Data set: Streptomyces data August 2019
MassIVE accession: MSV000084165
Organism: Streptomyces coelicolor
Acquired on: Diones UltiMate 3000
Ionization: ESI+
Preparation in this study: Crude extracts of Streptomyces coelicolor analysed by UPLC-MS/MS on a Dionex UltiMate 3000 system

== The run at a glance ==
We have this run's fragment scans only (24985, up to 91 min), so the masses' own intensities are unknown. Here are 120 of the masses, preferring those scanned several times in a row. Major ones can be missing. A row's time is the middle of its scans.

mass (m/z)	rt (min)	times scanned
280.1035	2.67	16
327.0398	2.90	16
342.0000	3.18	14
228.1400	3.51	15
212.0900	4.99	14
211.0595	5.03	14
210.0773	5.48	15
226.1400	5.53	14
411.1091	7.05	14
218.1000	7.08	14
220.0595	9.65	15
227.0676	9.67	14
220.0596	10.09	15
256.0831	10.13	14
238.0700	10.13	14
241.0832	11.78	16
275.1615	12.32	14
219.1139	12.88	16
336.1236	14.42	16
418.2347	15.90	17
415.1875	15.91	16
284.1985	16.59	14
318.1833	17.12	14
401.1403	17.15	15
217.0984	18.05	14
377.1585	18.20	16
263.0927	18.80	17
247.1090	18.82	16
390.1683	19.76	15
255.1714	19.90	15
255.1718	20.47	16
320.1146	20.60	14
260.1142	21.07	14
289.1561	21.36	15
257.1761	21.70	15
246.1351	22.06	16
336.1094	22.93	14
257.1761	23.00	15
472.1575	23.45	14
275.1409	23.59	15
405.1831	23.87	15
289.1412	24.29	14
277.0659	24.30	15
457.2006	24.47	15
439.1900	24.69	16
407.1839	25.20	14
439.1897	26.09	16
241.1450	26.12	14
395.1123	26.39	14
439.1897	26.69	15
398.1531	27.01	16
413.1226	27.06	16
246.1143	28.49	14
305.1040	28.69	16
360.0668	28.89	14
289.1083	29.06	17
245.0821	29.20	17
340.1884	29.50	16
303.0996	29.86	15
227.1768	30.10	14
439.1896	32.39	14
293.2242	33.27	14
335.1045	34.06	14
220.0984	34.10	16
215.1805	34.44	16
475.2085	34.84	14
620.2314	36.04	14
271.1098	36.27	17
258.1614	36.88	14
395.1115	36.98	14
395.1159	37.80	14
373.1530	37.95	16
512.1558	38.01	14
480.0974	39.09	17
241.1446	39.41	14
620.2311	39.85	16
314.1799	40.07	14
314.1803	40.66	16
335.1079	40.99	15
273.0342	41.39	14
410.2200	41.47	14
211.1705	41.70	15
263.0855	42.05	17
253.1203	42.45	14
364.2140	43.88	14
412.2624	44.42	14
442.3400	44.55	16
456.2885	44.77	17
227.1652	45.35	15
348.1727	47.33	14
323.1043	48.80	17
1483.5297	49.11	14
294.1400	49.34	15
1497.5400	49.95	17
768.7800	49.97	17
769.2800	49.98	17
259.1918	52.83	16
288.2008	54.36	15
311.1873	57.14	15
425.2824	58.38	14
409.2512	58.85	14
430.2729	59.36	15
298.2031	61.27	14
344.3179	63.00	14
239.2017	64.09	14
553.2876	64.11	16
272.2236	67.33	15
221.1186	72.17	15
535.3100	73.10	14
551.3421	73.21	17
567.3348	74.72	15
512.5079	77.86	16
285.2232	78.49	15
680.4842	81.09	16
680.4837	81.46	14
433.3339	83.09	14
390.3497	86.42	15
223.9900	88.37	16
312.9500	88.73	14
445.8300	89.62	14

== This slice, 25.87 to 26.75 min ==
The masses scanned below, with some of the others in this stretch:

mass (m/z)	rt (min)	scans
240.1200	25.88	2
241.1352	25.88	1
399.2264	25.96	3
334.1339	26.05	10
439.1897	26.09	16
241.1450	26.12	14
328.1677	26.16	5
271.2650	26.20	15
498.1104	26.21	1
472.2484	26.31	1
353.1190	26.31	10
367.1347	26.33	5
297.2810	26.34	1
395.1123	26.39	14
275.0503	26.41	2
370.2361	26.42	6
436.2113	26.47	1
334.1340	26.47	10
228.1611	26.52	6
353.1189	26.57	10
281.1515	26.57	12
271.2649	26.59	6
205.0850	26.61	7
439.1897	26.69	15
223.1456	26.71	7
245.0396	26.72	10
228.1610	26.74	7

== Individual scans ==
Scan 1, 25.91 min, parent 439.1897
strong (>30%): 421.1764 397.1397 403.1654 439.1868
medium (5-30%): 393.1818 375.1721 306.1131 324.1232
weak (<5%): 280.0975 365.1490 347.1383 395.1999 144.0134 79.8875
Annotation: Ion formula probably C24H27N2O6+.
Annotated peaks: m/z 439.1868 C24H27N2O6+ (precursor); m/z 421.1764 C24H25N2O5+ loss of H2O; m/z 403.1654 C24H23N2O4+ loss of 2 H2O; m/z 397.1397 C21H21N2O6+ loss of C3H6; m/z 393.1818 C23H25N2O4+ loss of CH2O2; m/z 375.1721 C23H23N2O3+ loss of CH2O2 + H2O; m/z 365.1490 C21H21N2O4+ loss of C3H6O2; m/z 347.1383 C21H19N2O3+ loss of C3H8O3; m/z 324.1232 C19H18NO4+ loss of C5H9NO2; m/z 306.1131 C19H16NO3+ loss of C5H11NO3; m/z 280.0975 C17H14NO3+ loss of C7H13NO3

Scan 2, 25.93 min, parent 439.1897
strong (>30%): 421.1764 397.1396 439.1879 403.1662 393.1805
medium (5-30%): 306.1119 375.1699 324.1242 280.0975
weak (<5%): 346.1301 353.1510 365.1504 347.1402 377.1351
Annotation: Ion formula probably C24H27N2O6+.
Annotated peaks: m/z 439.1879 C24H27N2O6+ (precursor); m/z 421.1764 C24H25N2O5+ loss of H2O; m/z 403.1662 C24H23N2O4+ loss of 2 H2O; m/z 397.1396 C21H21N2O6+ loss of C3H6; m/z 393.1805 C23H25N2O4+ loss of CH2O2; m/z 375.1699 C23H23N2O3+ loss of CH2O2 + H2O; m/z 346.1301 C18H20NO6+ loss of C6H7N; m/z 324.1242 C19H18NO4+ loss of C5H9NO2; m/z 306.1119 C19H16NO3+ loss of C5H11NO3; m/z 280.0975 C17H14NO3+ loss of C7H13NO3

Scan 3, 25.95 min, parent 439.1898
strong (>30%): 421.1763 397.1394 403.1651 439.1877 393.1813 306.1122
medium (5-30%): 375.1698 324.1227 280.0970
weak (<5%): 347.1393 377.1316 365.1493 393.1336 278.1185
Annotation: Ion formula probably C24H27N2O6+.
Annotated peaks: m/z 439.1877 C24H27N2O6+ (precursor); m/z 421.1763 C24H25N2O5+ loss of H2O; m/z 403.1651 C24H23N2O4+ loss of 2 H2O; m/z 397.1394 C21H21N2O6+ loss of C3H6; m/z 393.1813 C23H25N2O4+ loss of CH2O2; m/z 375.1698 C23H23N2O3+ loss of CH2O2 + H2O; m/z 347.1393 C21H19N2O3+ loss of C3H8O3; m/z 324.1227 C19H18NO4+ loss of C5H9NO2; m/z 306.1122 C19H16NO3+ loss of C5H11NO3; m/z 280.0970 C17H14NO3+ loss of C7H13NO3

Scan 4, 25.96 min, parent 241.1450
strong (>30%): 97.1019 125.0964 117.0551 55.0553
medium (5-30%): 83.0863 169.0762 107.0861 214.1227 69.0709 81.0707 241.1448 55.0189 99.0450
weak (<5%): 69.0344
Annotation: Ion formula probably C13H21O4+.
Annotated peaks: m/z 241.1448 C13H21O4+ (precursor); m/z 125.0964 C8H13O+ loss of C5H8O3; m/z 117.0551 C5H9O3+ loss of C8H12O; m/z 107.0861 C8H11+ loss of C5H10O4; m/z 99.0450 C5H7O2+ loss of C8H14O2; m/z 97.1019 C7H13+ loss of C6H8O4; m/z 83.0863 C6H11+ loss of C7H10O4; m/z 81.0707 C6H9+ loss of C7H12O4; m/z 69.0709 C5H9+ loss of C8H12O4; m/z 69.0344 C4H5O+ loss of C9H16O3; m/z 55.0553 C4H7+ loss of C9H14O4; m/z 55.0189 C3H3O+ loss of C10H18O3

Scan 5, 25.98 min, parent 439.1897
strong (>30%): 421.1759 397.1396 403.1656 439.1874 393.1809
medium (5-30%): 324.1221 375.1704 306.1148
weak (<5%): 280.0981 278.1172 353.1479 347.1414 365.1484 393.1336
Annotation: Ion formula probably C24H27N2O6+.
Annotated peaks: m/z 439.1874 C24H27N2O6+ (precursor); m/z 421.1759 C24H25N2O5+ loss of H2O; m/z 403.1656 C24H23N2O4+ loss of 2 H2O; m/z 397.1396 C21H21N2O6+ loss of C3H6; m/z 393.1809 C23H25N2O4+ loss of CH2O2; m/z 375.1704 C23H23N2O3+ loss of CH2O2 + H2O; m/z 324.1221 C19H18NO4+ loss of C5H9NO2; m/z 306.1148 C19H16NO3+ loss of C5H11NO3; m/z 280.0981 C17H14NO3+ loss of C7H13NO3; m/z 278.1172 C18H16NO2+ loss of C6H11NO4

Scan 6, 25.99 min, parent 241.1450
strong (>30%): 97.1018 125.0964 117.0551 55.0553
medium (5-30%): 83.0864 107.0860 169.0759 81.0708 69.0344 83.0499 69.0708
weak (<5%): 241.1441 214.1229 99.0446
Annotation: Ion formula probably C13H21O4+.
Annotated peaks: m/z 241.1441 C13H21O4+ (precursor); m/z 125.0964 C8H13O+ loss of C5H8O3; m/z 117.0551 C5H9O3+ loss of C8H12O; m/z 107.0860 C8H11+ loss of C5H10O4; m/z 99.0446 C5H7O2+ loss of C8H14O2; m/z 97.1018 C7H13+ loss of C6H8O4; m/z 83.0864 C6H11+ loss of C7H10O4; m/z 83.0499 C5H7O+ loss of C8H14O3; m/z 81.0708 C6H9+ loss of C7H12O4; m/z 69.0708 C5H9+ loss of C8H12O4; m/z 69.0344 C4H5O+ loss of C9H16O3; m/z 55.0553 C4H7+ loss of C9H14O4

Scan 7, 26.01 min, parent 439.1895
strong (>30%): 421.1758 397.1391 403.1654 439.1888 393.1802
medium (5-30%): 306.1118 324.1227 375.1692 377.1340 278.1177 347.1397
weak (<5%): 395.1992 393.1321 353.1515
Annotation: Ion formula probably C24H27N2O6+.
Annotated peaks: m/z 439.1888 C24H27N2O6+ (precursor); m/z 421.1758 C24H25N2O5+ loss of H2O; m/z 403.1654 C24H23N2O4+ loss of 2 H2O; m/z 397.1391 C21H21N2O6+ loss of C3H6; m/z 395.1992 C23H27N2O4+ loss of CO2; m/z 393.1802 C23H25N2O4+ loss of CH2O2; m/z 347.1397 C21H19N2O3+ loss of C3H8O3; m/z 324.1227 C19H18NO4+ loss of C5H9NO2; m/z 306.1118 C19H16NO3+ loss of C5H11NO3; m/z 278.1177 C18H16NO2+ loss of C6H11NO4

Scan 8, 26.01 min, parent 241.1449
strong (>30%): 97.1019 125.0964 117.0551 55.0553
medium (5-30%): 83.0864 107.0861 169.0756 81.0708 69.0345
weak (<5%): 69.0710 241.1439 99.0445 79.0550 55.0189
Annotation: Ion formula probably C13H21O4+.
Annotated peaks: m/z 241.1439 C13H21O4+ (precursor); m/z 125.0964 C8H13O+ loss of C5H8O3; m/z 117.0551 C5H9O3+ loss of C8H12O; m/z 107.0861 C8H11+ loss of C5H10O4; m/z 99.0445 C5H7O2+ loss of C8H14O2; m/z 97.1019 C7H13+ loss of C6H8O4; m/z 83.0864 C6H11+ loss of C7H10O4; m/z 81.0708 C6H9+ loss of C7H12O4; m/z 69.0710 C5H9+ loss of C8H12O4; m/z 69.0345 C4H5O+ loss of C9H16O3; m/z 55.0553 C4H7+ loss of C9H14O4

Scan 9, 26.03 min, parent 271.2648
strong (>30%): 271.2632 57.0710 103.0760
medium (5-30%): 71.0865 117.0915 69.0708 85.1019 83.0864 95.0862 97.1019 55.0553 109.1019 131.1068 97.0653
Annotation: Ion C17H35O2+, likely [M+H]+ of C17H34O2; structure open.
Candidates for C17H34O2 [M+H]+, with the chance of each: Methyl hexadecanoate, CCCCCCCCCCCCCCCC(=O)OC: 38%; other: 62%
Annotated peaks: m/z 271.2632 C17H35O2+ (precursor); m/z 131.1068 C7H15O2+ loss of C10H20; m/z 117.0915 C6H13O2+ loss of C11H22; m/z 109.1019 C8H13+; m/z 103.0760 C5H11O2+ loss of C12H24; m/z 97.1019 C7H13+ loss of C10H22O2; m/z 97.0653 C6H9O+; m/z 95.0862 C7H11+; m/z 85.1019 C6H13+ loss of C11H22O2; m/z 83.0864 C6H11+ loss of C11H24O2; m/z 71.0865 C5H11+; m/z 69.0708 C5H9+; m/z 57.0710 C4H9+; m/z 55.0553 C4H7+

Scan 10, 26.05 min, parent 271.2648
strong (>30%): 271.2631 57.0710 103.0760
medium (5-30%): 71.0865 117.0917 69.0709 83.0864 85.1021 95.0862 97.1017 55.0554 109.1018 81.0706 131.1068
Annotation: Ion C17H35O2+, likely [M+H]+ of C17H34O2; structure open. Likely class: Fatty Acyls.
Candidates for C17H34O2 [M+H]+, with the chance of each: Methyl hexadecanoate, CCCCCCCCCCCCCCCC(=O)OC: 38%; other: 62%
Annotated peaks: m/z 271.2631 C17H35O2+ (precursor); m/z 131.1068 C7H15O2+ loss of C10H20; m/z 117.0917 C6H13O2+ loss of C11H22; m/z 109.1018 C8H13+; m/z 103.0760 C5H11O2+ loss of C12H24; m/z 97.1017 C7H13+ loss of C10H22O2; m/z 95.0862 C7H11+; m/z 85.1021 C6H13+ loss of C11H22O2; m/z 83.0864 C6H11+ loss of C11H24O2; m/z 81.0706 C6H9+; m/z 71.0865 C5H11+; m/z 69.0709 C5H9+; m/z 57.0710 C4H9+; m/z 55.0554 C4H7+

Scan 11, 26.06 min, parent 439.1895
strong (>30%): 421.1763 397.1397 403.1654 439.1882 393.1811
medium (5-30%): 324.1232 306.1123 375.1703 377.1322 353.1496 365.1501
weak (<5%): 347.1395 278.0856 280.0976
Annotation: Ion formula probably C24H27N2O6+.
Annotated peaks: m/z 439.1882 C24H27N2O6+ (precursor); m/z 421.1763 C24H25N2O5+ loss of H2O; m/z 403.1654 C24H23N2O4+ loss of 2 H2O; m/z 397.1397 C21H21N2O6+ loss of C3H6; m/z 393.1811 C23H25N2O4+ loss of CH2O2; m/z 375.1703 C23H23N2O3+ loss of CH2O2 + H2O; m/z 365.1501 C21H21N2O4+ loss of C3H6O2; m/z 353.1496 C20H21N2O4+ loss of C4H6O2; m/z 347.1395 C21H19N2O3+ loss of C3H8O3; m/z 324.1232 C19H18NO4+ loss of C5H9NO2; m/z 306.1123 C19H16NO3+ loss of C5H11NO3

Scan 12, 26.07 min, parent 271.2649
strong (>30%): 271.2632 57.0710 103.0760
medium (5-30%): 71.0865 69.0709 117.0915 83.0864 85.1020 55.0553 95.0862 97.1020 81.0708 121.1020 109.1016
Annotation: Ion C17H35O2+, likely [M+H]+ of C17H34O2; structure open.
Candidates for C17H34O2 [M+H]+, with the chance of each: Methyl hexadecanoate, CCCCCCCCCCCCCCCC(=O)OC: 38%; other: 62%
Annotated peaks: m/z 271.2632 C17H35O2+ (precursor); m/z 121.1020 C9H13+; m/z 117.0915 C6H13O2+ loss of C11H22; m/z 109.1016 C8H13+; m/z 103.0760 C5H11O2+ loss of C12H24; m/z 97.1020 C7H13+ loss of C10H22O2; m/z 95.0862 C7H11+; m/z 85.1020 C6H13+ loss of C11H22O2; m/z 83.0864 C6H11+ loss of C11H24O2; m/z 81.0708 C6H9+; m/z 71.0865 C5H11+; m/z 69.0709 C5H9+; m/z 57.0710 C4H9+; m/z 55.0553 C4H7+

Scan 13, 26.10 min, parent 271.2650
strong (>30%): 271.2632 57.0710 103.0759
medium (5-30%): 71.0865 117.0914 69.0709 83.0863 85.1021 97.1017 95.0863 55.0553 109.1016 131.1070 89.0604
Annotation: Ion C17H35O2+, likely [M+H]+ of C17H34O2; structure open.
Candidates for C17H34O2 [M+H]+, with the chance of each: Methyl hexadecanoate, CCCCCCCCCCCCCCCC(=O)OC: 38%; other: 62%
Annotated peaks: m/z 271.2632 C17H35O2+ (precursor); m/z 131.1070 C7H15O2+ loss of C10H20; m/z 117.0914 C6H13O2+ loss of C11H22; m/z 109.1016 C8H13+; m/z 103.0759 C5H11O2+ loss of C12H24; m/z 97.1017 C7H13+ loss of C10H22O2; m/z 95.0863 C7H11+; m/z 85.1021 C6H13+ loss of C11H22O2; m/z 83.0863 C6H11+ loss of C11H24O2; m/z 71.0865 C5H11+; m/z 69.0709 C5H9+; m/z 57.0710 C4H9+; m/z 55.0553 C4H7+

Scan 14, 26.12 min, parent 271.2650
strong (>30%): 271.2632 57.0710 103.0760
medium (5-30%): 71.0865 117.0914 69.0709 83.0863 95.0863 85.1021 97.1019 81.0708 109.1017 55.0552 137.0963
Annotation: Ion C17H35O2+, likely [M+H]+ of C17H34O2; structure open. Likely class: Fatty Acyls.
Candidates for C17H34O2 [M+H]+, with the chance of each: Methyl hexadecanoate, CCCCCCCCCCCCCCCC(=O)OC: 38%; other: 62%
Annotated peaks: m/z 271.2632 C17H35O2+ (precursor); m/z 117.0914 C6H13O2+ loss of C11H22; m/z 109.1017 C8H13+; m/z 103.0760 C5H11O2+ loss of C12H24; m/z 97.1019 C7H13+ loss of C10H22O2; m/z 95.0863 C7H11+; m/z 85.1021 C6H13+ loss of C11H22O2; m/z 83.0863 C6H11+ loss of C11H24O2; m/z 81.0708 C6H9+; m/z 71.0865 C5H11+; m/z 69.0709 C5H9+; m/z 57.0710 C4H9+; m/z 55.0552 C4H7+

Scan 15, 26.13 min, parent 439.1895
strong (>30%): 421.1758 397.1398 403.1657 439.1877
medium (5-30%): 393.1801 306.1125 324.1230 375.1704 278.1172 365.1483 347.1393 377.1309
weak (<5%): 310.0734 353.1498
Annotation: Ion formula probably C24H27N2O6+.
Annotated peaks: m/z 439.1877 C24H27N2O6+ (precursor); m/z 421.1758 C24H25N2O5+ loss of H2O; m/z 403.1657 C24H23N2O4+ loss of 2 H2O; m/z 397.1398 C21H21N2O6+ loss of C3H6; m/z 393.1801 C23H25N2O4+ loss of CH2O2; m/z 375.1704 C23H23N2O3+ loss of CH2O2 + H2O; m/z 347.1393 C21H19N2O3+ loss of C3H8O3; m/z 324.1230 C19H18NO4+ loss of C5H9NO2; m/z 306.1125 C19H16NO3+ loss of C5H11NO3; m/z 278.1172 C18H16NO2+ loss of C6H11NO4

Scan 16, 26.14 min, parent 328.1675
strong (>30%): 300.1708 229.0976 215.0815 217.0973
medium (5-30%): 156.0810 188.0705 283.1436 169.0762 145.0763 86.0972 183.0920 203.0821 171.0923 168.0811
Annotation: Probably not a sample metabolite as such: calcium adduct ion, CaC12H29N2O4Na+.

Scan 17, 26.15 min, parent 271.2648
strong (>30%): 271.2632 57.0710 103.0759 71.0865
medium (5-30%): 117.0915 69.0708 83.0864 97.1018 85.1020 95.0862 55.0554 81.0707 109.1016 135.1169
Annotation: Ion C17H35O2+, likely [M+H]+ of C17H34O2; structure open. Likely class: Fatty Acyls.
Candidates for C17H34O2 [M+H]+, with the chance of each: Methyl hexadecanoate, CCCCCCCCCCCCCCCC(=O)OC: 38%; other: 62%
Annotated peaks: m/z 271.2632 C17H35O2+ (precursor); m/z 135.1169 C10H15+; m/z 117.0915 C6H13O2+ loss of C11H22; m/z 109.1016 C8H13+; m/z 103.0759 C5H11O2+ loss of C12H24; m/z 97.1018 C7H13+ loss of C10H22O2; m/z 95.0862 C7H11+; m/z 85.1020 C6H13+ loss of C11H22O2; m/z 83.0864 C6H11+ loss of C11H24O2; m/z 81.0707 C6H9+; m/z 71.0865 C5H11+; m/z 69.0708 C5H9+; m/z 57.0710 C4H9+; m/z 55.0554 C4H7+

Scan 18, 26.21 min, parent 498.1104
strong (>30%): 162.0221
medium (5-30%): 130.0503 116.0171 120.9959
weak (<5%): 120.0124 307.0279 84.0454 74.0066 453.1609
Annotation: Tentative formulas, best first: C21H24NO11S+ 0.54. If right, neutral C21H20O11S, [M+NH4]+. Assuming C21H24NO11S+: peaks explained: 162.0221 C5H8NO3S+, 120.9959 C3H5O3S+. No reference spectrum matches.

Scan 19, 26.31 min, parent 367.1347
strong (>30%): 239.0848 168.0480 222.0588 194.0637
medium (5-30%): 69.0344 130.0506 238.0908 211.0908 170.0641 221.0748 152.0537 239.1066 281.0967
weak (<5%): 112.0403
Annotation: Ion C17H23N2O5S+, likely [M+H]+ of C17H22N2O5S; structure open.
Annotated peaks: m/z 281.0967 C13H17N2O3S+ loss of C4H6O2; m/z 239.0848 C11H15N2O2S+ loss of C6H8O3; m/z 238.0908 C12H16NO2S+ loss of C5H7NO3; m/z 222.0588 C11H12NO2S+ loss of C6H11NO3; m/z 221.0748 C11H13N2OS+ loss of C6H10O4; m/z 211.0908 C10H15N2OS+ loss of C7H8O4; m/z 194.0637 C10H12NOS+ loss of C7H11NO4; m/z 170.0641 C8H12NOS+ loss of C9H11NO4; m/z 168.0480 C8H10NOS+ loss of C9H13NO4; m/z 152.0537 C8H10NS+; m/z 130.0506 C5H8NO3+; m/z 112.0403 C5H6NO2+; m/z 69.0344 C4H5O+

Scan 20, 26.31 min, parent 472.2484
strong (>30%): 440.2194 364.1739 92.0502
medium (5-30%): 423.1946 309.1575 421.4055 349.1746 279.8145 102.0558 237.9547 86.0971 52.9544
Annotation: Mass differences fit CH4O to 440.2194. Small ions: 102.0558 C4H8NO2+, 92.0502 C6H6N+, 86.0971 C5H12N+. Formula: undetermined. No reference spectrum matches.

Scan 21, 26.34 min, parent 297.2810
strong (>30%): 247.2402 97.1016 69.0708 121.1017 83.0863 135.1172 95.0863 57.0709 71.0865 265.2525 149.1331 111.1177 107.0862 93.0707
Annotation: Composition C19H37O2+; not identified further.
Annotated peaks: m/z 265.2525 C18H33O+ loss of CH4O; m/z 149.1331 C11H17+; m/z 135.1172 C10H15+; m/z 121.1017 C9H13+; m/z 111.1177 C8H15+ loss of C11H22O2; m/z 107.0862 C8H11+; m/z 97.1016 C7H13+; m/z 95.0863 C7H11+; m/z 93.0707 C7H9+; m/z 83.0863 C6H11+; m/z 71.0865 C5H11+; m/z 69.0708 C5H9+; m/z 57.0709 C4H9+

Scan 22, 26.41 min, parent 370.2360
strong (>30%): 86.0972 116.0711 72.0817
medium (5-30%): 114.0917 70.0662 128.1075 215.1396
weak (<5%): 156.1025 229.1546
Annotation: Ion C18H32N3O5+, likely [M+H]+ of C18H31N3O5; structure open.
Annotated peaks: m/z 215.1396 C10H19N2O3+ loss of C8H13NO2; m/z 128.1075 C7H14NO+; m/z 116.0711 C5H10NO2+; m/z 114.0917 C6H12NO+; m/z 86.0972 C5H12N+; m/z 72.0817 C4H10N+; m/z 70.0662 C4H8N+

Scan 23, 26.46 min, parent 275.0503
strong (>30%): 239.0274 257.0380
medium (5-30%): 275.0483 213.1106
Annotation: Ion formula probably C13H11N2O3S+.
Annotated peaks: m/z 275.0483 C13H11N2O3S+ (precursor); m/z 257.0380 C13H9N2O2S+ loss of H2O; m/z 239.0274 C13H7N2OS+ loss of 2 H2O

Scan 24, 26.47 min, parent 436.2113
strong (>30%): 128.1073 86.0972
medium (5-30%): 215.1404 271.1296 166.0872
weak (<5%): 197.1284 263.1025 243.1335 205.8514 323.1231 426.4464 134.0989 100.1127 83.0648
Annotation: Small ions: 86.0972 C5H12N+. Tentative formulas, best first: C21H30N3O7+ 0.13. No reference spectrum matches.

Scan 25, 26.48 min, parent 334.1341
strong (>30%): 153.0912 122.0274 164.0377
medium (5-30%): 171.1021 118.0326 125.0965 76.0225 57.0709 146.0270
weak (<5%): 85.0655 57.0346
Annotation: Ion C14H24NO6S+, likely [M+H]+ of C14H23NO6S; structure open.
Annotated peaks: m/z 171.1021 C9H15O3+ loss of C5H9NO3S; m/z 164.0377 C5H10NO3S+ loss of C9H14O3; m/z 153.0912 C9H13O2+ loss of C5H11NO4S; m/z 146.0270 C5H8NO2S+ loss of C9H16O4; m/z 125.0965 C8H13O+; m/z 122.0274 C3H8NO2S+; m/z 118.0326 C4H8NOS+; m/z 85.0655 C5H9O+; m/z 76.0225 C2H6NS+; m/z 57.0709 C4H9+

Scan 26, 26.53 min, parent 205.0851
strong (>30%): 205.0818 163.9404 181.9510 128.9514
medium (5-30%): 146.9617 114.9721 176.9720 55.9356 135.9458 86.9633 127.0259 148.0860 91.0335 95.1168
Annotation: Reads as inorganic or metal-containing ion.

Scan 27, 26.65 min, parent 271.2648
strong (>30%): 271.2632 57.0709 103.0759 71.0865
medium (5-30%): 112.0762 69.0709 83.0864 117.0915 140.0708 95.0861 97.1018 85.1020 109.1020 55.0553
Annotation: Ion C17H35O2+, likely [M+H]+ of C17H34O2; structure open.
Candidates for C17H34O2 [M+H]+, with the chance of each: Methyl hexadecanoate, CCCCCCCCCCCCCCCC(=O)OC: 37%; other: 63%
Annotated peaks: m/z 271.2632 C17H35O2+ (precursor); m/z 117.0915 C6H13O2+ loss of C11H22; m/z 109.1020 C8H13+; m/z 103.0759 C5H11O2+ loss of C12H24; m/z 97.1018 C7H13+ loss of C10H22O2; m/z 95.0861 C7H11+; m/z 85.1020 C6H13+ loss of C11H22O2; m/z 83.0864 C6H11+ loss of C11H24O2; m/z 71.0865 C5H11+; m/z 69.0709 C5H9+; m/z 57.0709 C4H9+; m/z 55.0553 C4H7+

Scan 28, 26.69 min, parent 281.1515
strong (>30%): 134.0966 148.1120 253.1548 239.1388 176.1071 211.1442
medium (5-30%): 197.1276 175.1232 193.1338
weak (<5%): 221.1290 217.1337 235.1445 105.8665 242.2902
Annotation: Ion C14H21N2O4+, likely [M+H]+ of C14H20N2O4; structure open.
Candidates for C14H20N2O4 [M+H]+, with the chance of each: CC(=O)NC(CCCCn1c(C)ccc1C=O)C(=O)O (in silico): 14%; CC(=O)NC1C=CC(CCC(NC(C)=O)C(=O)O)C=C1: 9%; CC(=O)NC(CCCCn1cccc1C(C)=O)C(=O)O (in silico): 4%; other: 73%
Annotated peaks: m/z 253.1548 C13H21N2O3+ loss of CO; m/z 239.1388 C12H19N2O3+ loss of C2H2O; m/z 235.1445 C13H19N2O2+ loss of CH2O2; m/z 221.1290 C12H17N2O2+ loss of C2H4O2; m/z 217.1337 C13H17N2O+ loss of CH2O2 + H2O; m/z 211.1442 C11H19N2O2+ loss of C3H2O2; m/z 193.1338 C11H17N2O+ loss of C3H4O3; m/z 176.1071 C11H14NO+ loss of C3H7NO3; m/z 175.1232 C11H15N2+ loss of C3H6O4; m/z 148.1120 C10H14N+ loss of C4H7NO4; m/z 134.0966 C9H12N+ loss of C5H9NO4

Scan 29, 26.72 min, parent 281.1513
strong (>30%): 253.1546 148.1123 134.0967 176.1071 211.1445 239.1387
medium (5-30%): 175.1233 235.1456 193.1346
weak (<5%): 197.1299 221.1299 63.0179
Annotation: Ion C14H21N2O4+, likely [M+H]+ of C14H20N2O4; structure open. Likely class: Carboxylic acids and derivatives.
Candidates for C14H20N2O4 [M+H]+, with the chance of each: CC(=O)NC(CCCCn1c(C)ccc1C=O)C(=O)O (in silico): 14%; CC(=O)NC1C=CC(CCC(NC(C)=O)C(=O)O)C=C1: 9%; CC(=O)NC(CCCCn1cccc1C(C)=O)C(=O)O (in silico): 4%; other: 73%
Annotated peaks: m/z 253.1546 C13H21N2O3+ loss of CO; m/z 239.1387 C12H19N2O3+ loss of C2H2O; m/z 235.1456 C13H19N2O2+ loss of CH2O2; m/z 211.1445 C11H19N2O2+ loss of C3H2O2; m/z 193.1346 C11H17N2O+ loss of C3H4O3; m/z 176.1071 C11H14NO+ loss of C3H7NO3; m/z 175.1233 C11H15N2+ loss of C3H6O4; m/z 148.1123 C10H14N+ loss of C4H7NO4; m/z 134.0967 C9H12N+ loss of C5H9NO4

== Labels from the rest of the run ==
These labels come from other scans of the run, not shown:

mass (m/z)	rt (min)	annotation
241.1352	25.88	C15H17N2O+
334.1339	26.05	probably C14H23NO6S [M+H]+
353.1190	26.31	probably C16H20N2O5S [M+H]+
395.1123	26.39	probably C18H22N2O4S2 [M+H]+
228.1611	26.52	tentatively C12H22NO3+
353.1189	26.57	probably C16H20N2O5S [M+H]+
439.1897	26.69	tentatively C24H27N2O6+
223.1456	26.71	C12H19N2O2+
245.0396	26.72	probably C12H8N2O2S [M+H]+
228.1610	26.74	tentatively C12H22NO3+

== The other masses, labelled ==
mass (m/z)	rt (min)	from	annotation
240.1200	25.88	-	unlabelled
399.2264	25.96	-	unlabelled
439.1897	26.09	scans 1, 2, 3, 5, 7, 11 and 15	tentatively C24H27N2O6+
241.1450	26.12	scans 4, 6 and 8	tentatively C13H21O4+
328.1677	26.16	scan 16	probably a calcium adduct ion
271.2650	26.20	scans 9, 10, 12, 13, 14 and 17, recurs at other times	probably C17H34O2 [M+H]+ (perhaps background, or a peak's tail)
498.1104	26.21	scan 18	unlabelled
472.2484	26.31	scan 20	unlabelled
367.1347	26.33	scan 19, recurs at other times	probably C17H22N2O5S [M+H]+ (perhaps background, or a peak's tail)
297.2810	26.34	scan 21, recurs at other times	C19H37O2+ (perhaps background, or a peak's tail)
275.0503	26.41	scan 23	tentatively C13H11N2O3S+
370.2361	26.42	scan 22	probably C18H31N3O5 [M+H]+
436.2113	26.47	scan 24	unlabelled
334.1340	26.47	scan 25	probably C14H23NO6S [M+H]+
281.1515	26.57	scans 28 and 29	probably C14H20N2O4 [M+H]+
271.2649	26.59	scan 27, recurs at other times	probably C17H34O2 [M+H]+ (perhaps background, or a peak's tail)
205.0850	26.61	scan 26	probably an inorganic or metal-containing ion